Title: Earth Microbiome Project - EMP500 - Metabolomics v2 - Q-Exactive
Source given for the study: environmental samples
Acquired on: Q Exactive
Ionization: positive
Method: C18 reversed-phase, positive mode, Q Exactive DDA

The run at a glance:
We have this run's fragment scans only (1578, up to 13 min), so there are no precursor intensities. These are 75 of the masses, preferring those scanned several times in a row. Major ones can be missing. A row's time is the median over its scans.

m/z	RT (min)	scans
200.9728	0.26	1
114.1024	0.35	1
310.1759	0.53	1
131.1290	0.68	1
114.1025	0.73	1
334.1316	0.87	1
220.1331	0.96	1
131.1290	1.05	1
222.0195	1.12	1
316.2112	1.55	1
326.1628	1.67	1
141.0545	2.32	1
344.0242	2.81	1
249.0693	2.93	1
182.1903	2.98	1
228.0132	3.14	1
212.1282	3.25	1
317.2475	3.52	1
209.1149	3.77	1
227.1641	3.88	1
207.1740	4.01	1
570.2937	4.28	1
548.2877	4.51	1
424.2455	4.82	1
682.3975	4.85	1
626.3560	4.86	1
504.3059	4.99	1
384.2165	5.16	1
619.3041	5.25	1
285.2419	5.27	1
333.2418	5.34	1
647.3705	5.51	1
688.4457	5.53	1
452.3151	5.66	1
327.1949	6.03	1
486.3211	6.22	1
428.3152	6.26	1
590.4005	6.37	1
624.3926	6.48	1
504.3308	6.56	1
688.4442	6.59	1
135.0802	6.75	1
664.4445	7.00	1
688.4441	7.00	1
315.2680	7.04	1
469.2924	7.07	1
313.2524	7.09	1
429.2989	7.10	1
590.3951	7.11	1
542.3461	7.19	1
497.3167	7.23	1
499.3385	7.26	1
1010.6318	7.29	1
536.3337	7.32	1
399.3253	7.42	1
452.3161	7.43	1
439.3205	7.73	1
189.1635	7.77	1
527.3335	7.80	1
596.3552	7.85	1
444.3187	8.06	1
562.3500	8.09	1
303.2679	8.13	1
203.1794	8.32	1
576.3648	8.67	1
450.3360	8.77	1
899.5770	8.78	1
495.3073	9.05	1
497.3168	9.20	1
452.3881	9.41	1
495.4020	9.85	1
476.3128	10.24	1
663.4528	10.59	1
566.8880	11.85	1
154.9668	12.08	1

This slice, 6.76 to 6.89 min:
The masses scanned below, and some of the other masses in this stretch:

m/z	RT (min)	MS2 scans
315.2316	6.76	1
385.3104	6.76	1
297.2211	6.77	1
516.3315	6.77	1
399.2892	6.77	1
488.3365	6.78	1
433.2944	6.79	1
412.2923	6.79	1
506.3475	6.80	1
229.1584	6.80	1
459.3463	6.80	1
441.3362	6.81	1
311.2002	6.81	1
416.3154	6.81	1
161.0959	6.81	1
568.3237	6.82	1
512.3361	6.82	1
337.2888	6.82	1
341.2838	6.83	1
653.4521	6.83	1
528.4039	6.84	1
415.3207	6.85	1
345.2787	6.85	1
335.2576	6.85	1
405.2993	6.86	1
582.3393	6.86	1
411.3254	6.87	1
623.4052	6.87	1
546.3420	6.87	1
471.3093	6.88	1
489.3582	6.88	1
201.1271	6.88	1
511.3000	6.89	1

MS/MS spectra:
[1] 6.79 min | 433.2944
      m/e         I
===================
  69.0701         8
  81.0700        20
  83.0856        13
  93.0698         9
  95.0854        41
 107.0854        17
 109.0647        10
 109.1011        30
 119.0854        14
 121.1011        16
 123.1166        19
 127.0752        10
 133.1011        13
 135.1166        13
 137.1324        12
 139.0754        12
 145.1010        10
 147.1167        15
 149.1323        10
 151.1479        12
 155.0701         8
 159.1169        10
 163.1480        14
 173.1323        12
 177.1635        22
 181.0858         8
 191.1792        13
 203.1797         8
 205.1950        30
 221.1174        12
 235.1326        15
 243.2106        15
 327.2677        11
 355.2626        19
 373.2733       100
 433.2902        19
The ion is C26H41O5+. Estimated probability 0.98.
Assigned peaks: 69.0701 C5H9+; 81.0700 C6H9+; 83.0856 C6H11+; 93.0698 C7H9+; 95.0854 C7H11+; 107.0854 C8H11+; 109.0647 C7H9O+; 109.1011 C8H13+; 119.0854 C9H11+; 127.0752 C7H11O2+; 137.1324 C10H17+; 139.0754 C8H11O2+; 145.1010 C11H13+; 147.1167 C11H15+; 149.1323 C11H17+; 151.1479 C11H19+; 155.0701 C8H11O3+; 159.1169 C12H15+; 163.1480 C12H19+; 173.1323 C13H17+; 177.1635 C13H21+; 181.0858 C10H13O3+; 191.1792 C14H23+; 203.1797 C15H23+; 205.1950 C15H25+; 221.1174 C13H17O3+; 235.1326 C14H19O3+; 243.2106 C18H27+; 327.2677 C23H35O+; 355.2626 C24H35O2+; 373.2733 C24H37O3+; 433.2902 C26H41O5+ (precursor)

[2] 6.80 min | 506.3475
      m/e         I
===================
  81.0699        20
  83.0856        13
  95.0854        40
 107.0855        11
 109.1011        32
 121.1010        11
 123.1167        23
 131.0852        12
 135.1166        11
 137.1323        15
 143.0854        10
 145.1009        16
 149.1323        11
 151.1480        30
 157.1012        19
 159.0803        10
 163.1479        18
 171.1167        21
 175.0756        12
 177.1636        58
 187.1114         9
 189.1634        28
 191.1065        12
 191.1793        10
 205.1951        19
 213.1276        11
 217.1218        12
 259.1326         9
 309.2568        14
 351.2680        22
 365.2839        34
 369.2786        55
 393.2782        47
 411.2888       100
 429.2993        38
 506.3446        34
The ion is C29H48NO6+. Estimated probability 1.00.
Assigned peaks: 81.0699 C6H9+; 83.0856 C6H11+; 95.0854 C7H11+; 107.0855 C8H11+; 109.1011 C8H13+; 131.0852 C10H11+; 137.1323 C10H17+; 143.0854 C11H11+; 145.1009 C11H13+; 149.1323 C11H17+; 151.1480 C11H19+; 157.1012 C12H13+; 159.0803 C11H11O+; 163.1479 C12H19+; 171.1167 C13H15+; 175.0756 C11H11O2+; 177.1636 C13H21+; 187.1114 C13H15O+; 189.1634 C14H21+; 191.1065 C12H15O2+; 191.1793 C14H23+; 205.1951 C15H25+; 213.1276 C15H17O+; 217.1218 C14H17O2+; 259.1326 C16H19O3+; 309.2568 C23H33+; 365.2839 C26H37O+; 369.2786 C25H37O2+; 393.2782 C27H37O2+; 411.2888 C27H39O3+; 429.2993 C27H41O4+; 506.3446 C29H48NO6+ (precursor)

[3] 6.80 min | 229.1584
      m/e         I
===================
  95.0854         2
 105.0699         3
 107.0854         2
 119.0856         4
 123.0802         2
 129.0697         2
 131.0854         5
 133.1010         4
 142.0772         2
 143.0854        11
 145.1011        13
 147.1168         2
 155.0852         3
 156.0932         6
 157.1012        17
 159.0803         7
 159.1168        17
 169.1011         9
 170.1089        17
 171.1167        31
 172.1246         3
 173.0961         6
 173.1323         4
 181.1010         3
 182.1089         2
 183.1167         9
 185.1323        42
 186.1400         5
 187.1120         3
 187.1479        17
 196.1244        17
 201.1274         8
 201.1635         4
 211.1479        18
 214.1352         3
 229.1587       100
The ion is C16H21O+. Estimated probability 1.00.
Assigned peaks: 95.0854 C7H11+; 105.0699 C8H9+; 107.0854 C8H11+; 119.0856 C9H11+; 123.0802 C8H11O+; 129.0697 C10H9+; 131.0854 C10H11+; 143.0854 C11H11+; 145.1011 C11H13+; 147.1168 C11H15+; 155.0852 C12H11+; 156.0932 C12H12+•; 157.1012 C12H13+; 159.0803 C11H11O+; 159.1168 C12H15+; 169.1011 C13H13+; 170.1089 C13H14+•; 171.1167 C13H15+; 173.0961 C12H13O+; 173.1323 C13H17+; 181.1010 C14H13+; 183.1167 C14H15+; 185.1323 C14H17+; 186.1400 C14H18+•; 187.1120 C13H15O+; 187.1479 C14H19+; 196.1244 C15H16+•; 201.1274 C14H17O+; 201.1635 C15H21+; 211.1479 C16H19+; 229.1587 C16H21O+ (precursor)

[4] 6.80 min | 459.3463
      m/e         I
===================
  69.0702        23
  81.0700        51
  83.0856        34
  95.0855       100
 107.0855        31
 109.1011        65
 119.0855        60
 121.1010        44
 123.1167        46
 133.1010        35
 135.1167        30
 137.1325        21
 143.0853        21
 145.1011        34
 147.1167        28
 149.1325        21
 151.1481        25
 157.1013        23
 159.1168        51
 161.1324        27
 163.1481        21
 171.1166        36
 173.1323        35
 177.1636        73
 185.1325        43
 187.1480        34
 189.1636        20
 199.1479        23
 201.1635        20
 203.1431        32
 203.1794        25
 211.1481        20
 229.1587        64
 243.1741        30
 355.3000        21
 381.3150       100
The ion is C29H47O4+. Estimated probability 1.00. Class: Prenol lipids.
Assigned peaks: 69.0702 C5H9+; 81.0700 C6H9+; 83.0856 C6H11+; 95.0855 C7H11+; 107.0855 C8H11+; 109.1011 C8H13+; 119.0855 C9H11+; 137.1325 C10H17+; 143.0853 C11H11+; 145.1011 C11H13+; 147.1167 C11H15+; 149.1325 C11H17+; 151.1481 C11H19+; 157.1013 C12H13+; 159.1168 C12H15+; 161.1324 C12H17+; 163.1481 C12H19+; 171.1166 C13H15+; 173.1323 C13H17+; 177.1636 C13H21+; 185.1325 C14H17+; 187.1480 C14H19+; 189.1636 C14H21+; 199.1479 C15H19+; 201.1635 C15H21+; 203.1431 C14H19O+; 203.1794 C15H23+; 211.1481 C16H19+; 229.1587 C16H21O+; 243.1741 C17H23O+; 355.3000 C25H39O+; 381.3150 C27H41O+

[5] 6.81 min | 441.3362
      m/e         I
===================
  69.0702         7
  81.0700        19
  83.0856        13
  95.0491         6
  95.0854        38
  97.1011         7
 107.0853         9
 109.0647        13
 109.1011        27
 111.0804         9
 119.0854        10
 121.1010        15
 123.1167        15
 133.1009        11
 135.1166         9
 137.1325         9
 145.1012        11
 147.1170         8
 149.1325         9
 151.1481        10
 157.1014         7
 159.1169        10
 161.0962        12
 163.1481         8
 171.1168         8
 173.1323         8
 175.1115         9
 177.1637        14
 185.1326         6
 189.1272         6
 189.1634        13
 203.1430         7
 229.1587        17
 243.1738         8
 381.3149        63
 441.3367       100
The ion is C29H45O3+. Estimated probability 1.00.
Assigned peaks: 69.0702 C5H9+; 81.0700 C6H9+; 83.0856 C6H11+; 95.0491 C6H7O+; 95.0854 C7H11+; 97.1011 C7H13+; 107.0853 C8H11+; 109.0647 C7H9O+; 109.1011 C8H13+; 111.0804 C7H11O+; 119.0854 C9H11+; 137.1325 C10H17+; 145.1012 C11H13+; 147.1170 C11H15+; 149.1325 C11H17+; 151.1481 C11H19+; 157.1014 C12H13+; 159.1169 C12H15+; 161.0962 C11H13O+; 163.1481 C12H19+; 171.1168 C13H15+; 173.1323 C13H17+; 175.1115 C12H15O+; 177.1637 C13H21+; 185.1326 C14H17+; 189.1272 C13H17O+; 189.1634 C14H21+; 203.1430 C14H19O+; 229.1587 C16H21O+; 243.1738 C17H23O+; 381.3149 C27H41O+; 441.3367 C29H45O3+ (precursor)

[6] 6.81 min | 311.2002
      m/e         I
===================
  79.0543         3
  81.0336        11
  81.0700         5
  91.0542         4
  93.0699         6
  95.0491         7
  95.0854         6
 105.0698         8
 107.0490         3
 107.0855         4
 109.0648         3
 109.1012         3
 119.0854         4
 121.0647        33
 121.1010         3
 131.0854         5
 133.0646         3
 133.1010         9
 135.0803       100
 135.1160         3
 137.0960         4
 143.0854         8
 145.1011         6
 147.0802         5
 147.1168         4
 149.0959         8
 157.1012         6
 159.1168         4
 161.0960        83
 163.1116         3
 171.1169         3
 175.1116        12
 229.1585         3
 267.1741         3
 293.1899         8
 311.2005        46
The ion is C21H27O2+. Estimated probability 1.00.
Assigned peaks: 81.0336 C5H5O+; 81.0700 C6H9+; 93.0699 C7H9+; 95.0491 C6H7O+; 95.0854 C7H11+; 105.0698 C8H9+; 119.0854 C9H11+; 121.0647 C8H9O+; 131.0854 C10H11+; 135.0803 C9H11O+; 137.0960 C9H13O+; 143.0854 C11H11+; 145.1011 C11H13+; 147.0802 C10H11O+; 147.1168 C11H15+; 149.0959 C10H13O+; 157.1012 C12H13+; 159.1168 C12H15+; 161.0960 C11H13O+; 175.1116 C12H15O+; 293.1899 C21H25O+; 311.2005 C21H27O2+ (precursor)

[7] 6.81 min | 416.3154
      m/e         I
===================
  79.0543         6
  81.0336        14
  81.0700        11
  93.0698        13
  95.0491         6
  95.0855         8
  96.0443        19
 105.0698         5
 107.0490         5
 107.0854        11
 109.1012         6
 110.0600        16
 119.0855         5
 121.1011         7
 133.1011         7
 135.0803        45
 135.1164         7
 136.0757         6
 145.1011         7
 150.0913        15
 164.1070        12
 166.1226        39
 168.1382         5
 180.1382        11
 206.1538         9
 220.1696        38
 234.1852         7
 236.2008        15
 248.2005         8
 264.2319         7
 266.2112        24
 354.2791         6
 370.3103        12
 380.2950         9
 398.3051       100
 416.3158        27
The ion is C26H42NO3+. Estimated probability 1.00.
Assigned peaks: 79.0543 C6H7+; 81.0336 C5H5O+; 81.0700 C6H9+; 93.0698 C7H9+; 95.0491 C6H7O+; 95.0855 C7H11+; 96.0443 C5H6NO+; 105.0698 C8H9+; 107.0490 C7H7O+; 107.0854 C8H11+; 109.1012 C8H13+; 110.0600 C6H8NO+; 119.0855 C9H11+; 135.0803 C9H11O+; 136.0757 C8H10NO+; 145.1011 C11H13+; 150.0913 C9H12NO+; 164.1070 C10H14NO+; 166.1226 C10H16NO+; 168.1382 C10H18NO+; 180.1382 C11H18NO+; 206.1538 C13H20NO+; 220.1696 C14H22NO+; 234.1852 C15H24NO+; 236.2008 C15H26NO+; 248.2005 C16H26NO+; 264.2319 C17H30NO+; 266.2112 C16H28NO2+; 354.2791 C24H36NO+; 370.3103 C25H40NO+; 380.2950 C26H38NO+; 398.3051 C26H40NO2+; 416.3158 C26H42NO3+ (precursor)

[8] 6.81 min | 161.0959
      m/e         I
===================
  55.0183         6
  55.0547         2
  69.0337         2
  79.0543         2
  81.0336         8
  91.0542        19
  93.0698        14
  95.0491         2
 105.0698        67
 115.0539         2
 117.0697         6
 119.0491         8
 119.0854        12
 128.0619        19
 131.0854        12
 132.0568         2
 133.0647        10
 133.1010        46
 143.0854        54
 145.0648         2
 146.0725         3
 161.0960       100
The ion is C11H13O+. Estimated probability 1.00.
Assigned peaks: 55.0183 C3H3O+; 81.0336 C5H5O+; 91.0542 C7H7+; 93.0698 C7H9+; 105.0698 C8H9+; 117.0697 C9H9+; 119.0491 C8H7O+; 119.0854 C9H11+; 128.0619 C10H8+•; 131.0854 C10H11+; 133.0647 C9H9O+; 143.0854 C11H11+; 161.0960 C11H13O+ (precursor)

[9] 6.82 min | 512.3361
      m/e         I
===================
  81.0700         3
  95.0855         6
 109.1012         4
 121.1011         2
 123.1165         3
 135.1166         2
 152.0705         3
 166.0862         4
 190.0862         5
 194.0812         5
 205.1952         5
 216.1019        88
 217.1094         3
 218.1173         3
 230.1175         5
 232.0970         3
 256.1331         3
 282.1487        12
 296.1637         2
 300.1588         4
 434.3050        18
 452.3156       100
The ion is C31H46NO5+. Estimated probability 0.99.
Assigned peaks: 95.0855 C7H11+; 109.1012 C8H13+; 190.0862 C11H12NO2+; 194.0812 C10H12NO3+; 205.1952 C15H25+; 216.1019 C13H14NO2+; 230.1175 C14H16NO2+; 282.1487 C18H20NO2+; 300.1588 C18H22NO3+; 434.3050 C29H40NO2+; 452.3156 C29H42NO3+

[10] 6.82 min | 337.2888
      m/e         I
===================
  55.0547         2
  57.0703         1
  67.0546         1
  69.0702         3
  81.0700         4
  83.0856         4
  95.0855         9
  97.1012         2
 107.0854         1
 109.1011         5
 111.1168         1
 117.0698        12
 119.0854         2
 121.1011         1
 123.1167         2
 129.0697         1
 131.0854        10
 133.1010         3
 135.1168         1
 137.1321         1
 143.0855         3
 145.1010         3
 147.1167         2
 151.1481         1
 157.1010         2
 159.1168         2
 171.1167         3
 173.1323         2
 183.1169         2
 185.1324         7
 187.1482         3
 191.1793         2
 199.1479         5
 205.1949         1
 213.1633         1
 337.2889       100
Ion formula probably C25H37+. Estimated probability 0.65.
Assigned peaks: 55.0547 C4H7+; 57.0703 C4H9+; 67.0546 C5H7+; 69.0702 C5H9+; 81.0700 C6H9+; 83.0856 C6H11+; 95.0855 C7H11+; 97.1012 C7H13+; 107.0854 C8H11+; 109.1011 C8H13+; 111.1168 C8H15+; 117.0698 C9H9+; 119.0854 C9H11+; 129.0697 C10H9+; 131.0854 C10H11+; 137.1321 C10H17+; 143.0855 C11H11+; 145.1010 C11H13+; 147.1167 C11H15+; 151.1481 C11H19+; 157.1010 C12H13+; 159.1168 C12H15+; 171.1167 C13H15+; 173.1323 C13H17+; 183.1169 C14H15+; 185.1324 C14H17+; 187.1482 C14H19+; 191.1793 C14H23+; 199.1479 C15H19+; 205.1949 C15H25+; 213.1633 C16H21+; 337.2889 C25H37+ (precursor)

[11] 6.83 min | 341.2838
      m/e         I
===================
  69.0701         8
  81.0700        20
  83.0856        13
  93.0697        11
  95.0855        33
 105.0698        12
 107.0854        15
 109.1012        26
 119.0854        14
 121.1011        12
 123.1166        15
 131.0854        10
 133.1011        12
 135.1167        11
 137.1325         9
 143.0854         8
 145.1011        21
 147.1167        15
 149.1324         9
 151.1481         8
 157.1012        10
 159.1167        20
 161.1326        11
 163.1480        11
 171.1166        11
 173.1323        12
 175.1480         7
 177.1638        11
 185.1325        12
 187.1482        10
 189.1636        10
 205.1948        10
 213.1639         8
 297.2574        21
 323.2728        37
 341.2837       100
The ion is C24H37O+. Estimated probability 1.00.
Assigned peaks: 69.0701 C5H9+; 81.0700 C6H9+; 83.0856 C6H11+; 93.0697 C7H9+; 95.0855 C7H11+; 105.0698 C8H9+; 107.0854 C8H11+; 109.1012 C8H13+; 119.0854 C9H11+; 131.0854 C10H11+; 137.1325 C10H17+; 143.0854 C11H11+; 145.1011 C11H13+; 147.1167 C11H15+; 149.1324 C11H17+; 151.1481 C11H19+; 157.1012 C12H13+; 159.1167 C12H15+; 161.1326 C12H17+; 163.1480 C12H19+; 171.1166 C13H15+; 173.1323 C13H17+; 175.1480 C13H19+; 177.1638 C13H21+; 185.1325 C14H17+; 187.1482 C14H19+; 189.1636 C14H21+; 205.1948 C15H25+; 213.1639 C16H21+; 297.2574 C22H33+; 323.2728 C24H35+; 341.2837 C24H37O+ (precursor)

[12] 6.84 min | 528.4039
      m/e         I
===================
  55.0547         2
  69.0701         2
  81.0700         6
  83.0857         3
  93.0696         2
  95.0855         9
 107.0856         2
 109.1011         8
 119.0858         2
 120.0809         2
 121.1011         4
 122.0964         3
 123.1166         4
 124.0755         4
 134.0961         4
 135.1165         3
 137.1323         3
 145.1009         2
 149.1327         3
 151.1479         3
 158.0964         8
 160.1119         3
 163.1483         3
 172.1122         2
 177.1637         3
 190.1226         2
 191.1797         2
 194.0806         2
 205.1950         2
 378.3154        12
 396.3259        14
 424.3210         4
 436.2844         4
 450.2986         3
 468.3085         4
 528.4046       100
The ion is C33H54NO4+. Estimated probability 0.98.
Assigned peaks: 55.0547 C4H7+; 69.0701 C5H9+; 81.0700 C6H9+; 83.0857 C6H11+; 93.0696 C7H9+; 95.0855 C7H11+; 107.0856 C8H11+; 109.1011 C8H13+; 119.0858 C9H11+; 120.0809 C8H10N+; 122.0964 C8H12N+; 124.0755 C7H10NO+; 134.0961 C9H12N+; 137.1323 C10H17+; 145.1009 C11H13+; 149.1327 C11H17+; 151.1479 C11H19+; 158.0964 C11H12N+; 160.1119 C11H14N+; 163.1483 C12H19+; 172.1122 C12H14N+; 177.1637 C13H21+; 190.1226 C12H16NO+; 191.1797 C14H23+; 194.0806 C10H12NO3+; 205.1950 C15H25+; 378.3154 C27H40N+; 396.3259 C27H42NO+; 424.3210 C28H42NO2+; 528.4046 C33H54NO4+ (precursor)

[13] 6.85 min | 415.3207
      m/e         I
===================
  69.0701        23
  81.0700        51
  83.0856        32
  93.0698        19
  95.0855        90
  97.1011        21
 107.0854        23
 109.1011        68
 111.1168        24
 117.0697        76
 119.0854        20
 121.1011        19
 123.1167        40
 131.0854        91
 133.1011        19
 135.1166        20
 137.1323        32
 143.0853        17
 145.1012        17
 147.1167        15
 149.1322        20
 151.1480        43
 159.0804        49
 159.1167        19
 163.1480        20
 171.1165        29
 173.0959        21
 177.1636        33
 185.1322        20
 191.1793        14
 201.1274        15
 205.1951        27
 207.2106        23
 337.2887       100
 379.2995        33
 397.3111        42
The ion is C27H43O3+. Estimated probability 1.00.
Assigned peaks: 69.0701 C5H9+; 81.0700 C6H9+; 83.0856 C6H11+; 93.0698 C7H9+; 95.0855 C7H11+; 97.1011 C7H13+; 107.0854 C8H11+; 109.1011 C8H13+; 111.1168 C8H15+; 117.0697 C9H9+; 119.0854 C9H11+; 131.0854 C10H11+; 137.1323 C10H17+; 143.0853 C11H11+; 145.1012 C11H13+; 147.1167 C11H15+; 149.1322 C11H17+; 151.1480 C11H19+; 159.0804 C11H11O+; 159.1167 C12H15+; 163.1480 C12H19+; 171.1165 C13H15+; 173.0959 C12H13O+; 177.1636 C13H21+; 185.1322 C14H17+; 191.1793 C14H23+; 201.1274 C14H17O+; 205.1951 C15H25+; 207.2106 C15H27+; 337.2887 C25H37+; 379.2995 C27H39O+; 397.3111 C27H41O2+

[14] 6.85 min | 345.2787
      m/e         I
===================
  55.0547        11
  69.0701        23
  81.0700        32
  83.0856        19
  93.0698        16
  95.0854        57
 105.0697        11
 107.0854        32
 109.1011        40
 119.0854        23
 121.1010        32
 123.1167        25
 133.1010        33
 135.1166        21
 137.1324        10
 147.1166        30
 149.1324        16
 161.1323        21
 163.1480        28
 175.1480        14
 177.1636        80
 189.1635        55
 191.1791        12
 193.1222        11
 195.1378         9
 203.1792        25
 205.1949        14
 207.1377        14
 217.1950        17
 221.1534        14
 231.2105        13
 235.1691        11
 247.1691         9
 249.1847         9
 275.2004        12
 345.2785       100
The ion is C23H37O2+. Estimated probability 0.99.
Assigned peaks: 55.0547 C4H7+; 69.0701 C5H9+; 81.0700 C6H9+; 83.0856 C6H11+; 93.0698 C7H9+; 95.0854 C7H11+; 105.0697 C8H9+; 107.0854 C8H11+; 109.1011 C8H13+; 119.0854 C9H11+; 137.1324 C10H17+; 147.1166 C11H15+; 149.1324 C11H17+; 161.1323 C12H17+; 163.1480 C12H19+; 175.1480 C13H19+; 177.1636 C13H21+; 189.1635 C14H21+; 191.1791 C14H23+; 193.1222 C12H17O2+; 195.1378 C12H19O2+; 203.1792 C15H23+; 205.1949 C15H25+; 207.1377 C13H19O2+; 217.1950 C16H25+; 221.1534 C14H21O2+; 231.2105 C17H27+; 235.1691 C15H23O2+; 247.1691 C16H23O2+; 249.1847 C16H25O2+; 275.2004 C18H27O2+; 345.2785 C23H37O2+ (precursor)

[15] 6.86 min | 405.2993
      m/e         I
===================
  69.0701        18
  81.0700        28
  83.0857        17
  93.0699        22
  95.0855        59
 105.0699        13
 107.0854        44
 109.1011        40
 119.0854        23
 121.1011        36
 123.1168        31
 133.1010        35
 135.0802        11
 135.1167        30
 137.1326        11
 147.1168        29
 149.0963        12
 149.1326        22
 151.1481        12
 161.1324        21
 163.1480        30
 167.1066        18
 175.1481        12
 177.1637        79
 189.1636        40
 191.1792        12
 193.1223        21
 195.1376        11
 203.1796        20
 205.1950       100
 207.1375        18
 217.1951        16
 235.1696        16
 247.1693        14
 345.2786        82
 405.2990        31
The ion is C25H41O4+. Estimated probability 1.00.
Assigned peaks: 69.0701 C5H9+; 81.0700 C6H9+; 83.0857 C6H11+; 93.0699 C7H9+; 95.0855 C7H11+; 105.0699 C8H9+; 107.0854 C8H11+; 109.1011 C8H13+; 119.0854 C9H11+; 135.0802 C9H11O+; 137.1326 C10H17+; 147.1168 C11H15+; 149.0963 C10H13O+; 149.1326 C11H17+; 151.1481 C11H19+; 161.1324 C12H17+; 163.1480 C12H19+; 167.1066 C10H15O2+; 175.1481 C13H19+; 177.1637 C13H21+; 189.1636 C14H21+; 191.1792 C14H23+; 193.1223 C12H17O2+; 195.1376 C12H19O2+; 203.1796 C15H23+; 205.1950 C15H25+; 207.1375 C13H19O2+; 217.1951 C16H25+; 235.1696 C15H23O2+; 247.1693 C16H23O2+; 345.2786 C23H37O2+; 405.2990 C25H41O4+ (precursor)

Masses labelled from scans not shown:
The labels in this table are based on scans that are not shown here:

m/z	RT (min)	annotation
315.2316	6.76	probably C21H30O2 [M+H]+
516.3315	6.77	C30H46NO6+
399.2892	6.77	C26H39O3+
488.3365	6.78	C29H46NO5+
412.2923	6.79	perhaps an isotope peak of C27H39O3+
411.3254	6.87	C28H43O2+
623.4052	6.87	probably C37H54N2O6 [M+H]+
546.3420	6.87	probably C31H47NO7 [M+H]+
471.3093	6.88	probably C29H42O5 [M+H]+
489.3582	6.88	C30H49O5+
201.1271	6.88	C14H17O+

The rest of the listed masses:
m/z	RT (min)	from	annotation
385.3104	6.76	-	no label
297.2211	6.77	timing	probably [M+H-H2O]+ of the molecule that gives 315.2316 (C21H30O2)
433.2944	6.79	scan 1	C26H41O5+
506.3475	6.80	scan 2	C29H48NO6+
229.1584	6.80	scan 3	C16H21O+
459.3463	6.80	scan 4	C29H47O4+
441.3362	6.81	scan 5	C29H45O3+
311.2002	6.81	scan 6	C21H27O2+
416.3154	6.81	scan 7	C26H42NO3+
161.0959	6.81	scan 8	C11H13O+
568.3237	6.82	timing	probably [M+Na]+ of the molecule that gives 546.3420 (C31H47NO7)
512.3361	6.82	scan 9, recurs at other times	C31H46NO5+ (perhaps background, or a peak's tail)
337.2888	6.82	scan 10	tentatively C25H37+
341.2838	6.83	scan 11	C24H37O+
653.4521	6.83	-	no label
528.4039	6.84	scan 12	C33H54NO4+
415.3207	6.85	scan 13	C27H43O3+
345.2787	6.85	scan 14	C23H37O2+
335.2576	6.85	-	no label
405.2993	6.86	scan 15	C25H41O4+
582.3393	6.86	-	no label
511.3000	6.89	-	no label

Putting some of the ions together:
- At 6.76 min, 2 masses probably come from one molecule, C21H30O2: 315.2316 [M+H]+ and 297.2211 [M+H-H2O]+.
- At 6.87 min, 2 masses probably come from one molecule, C31H47NO7: 546.3420 [M+H]+ and 568.3237 [M+Na]+.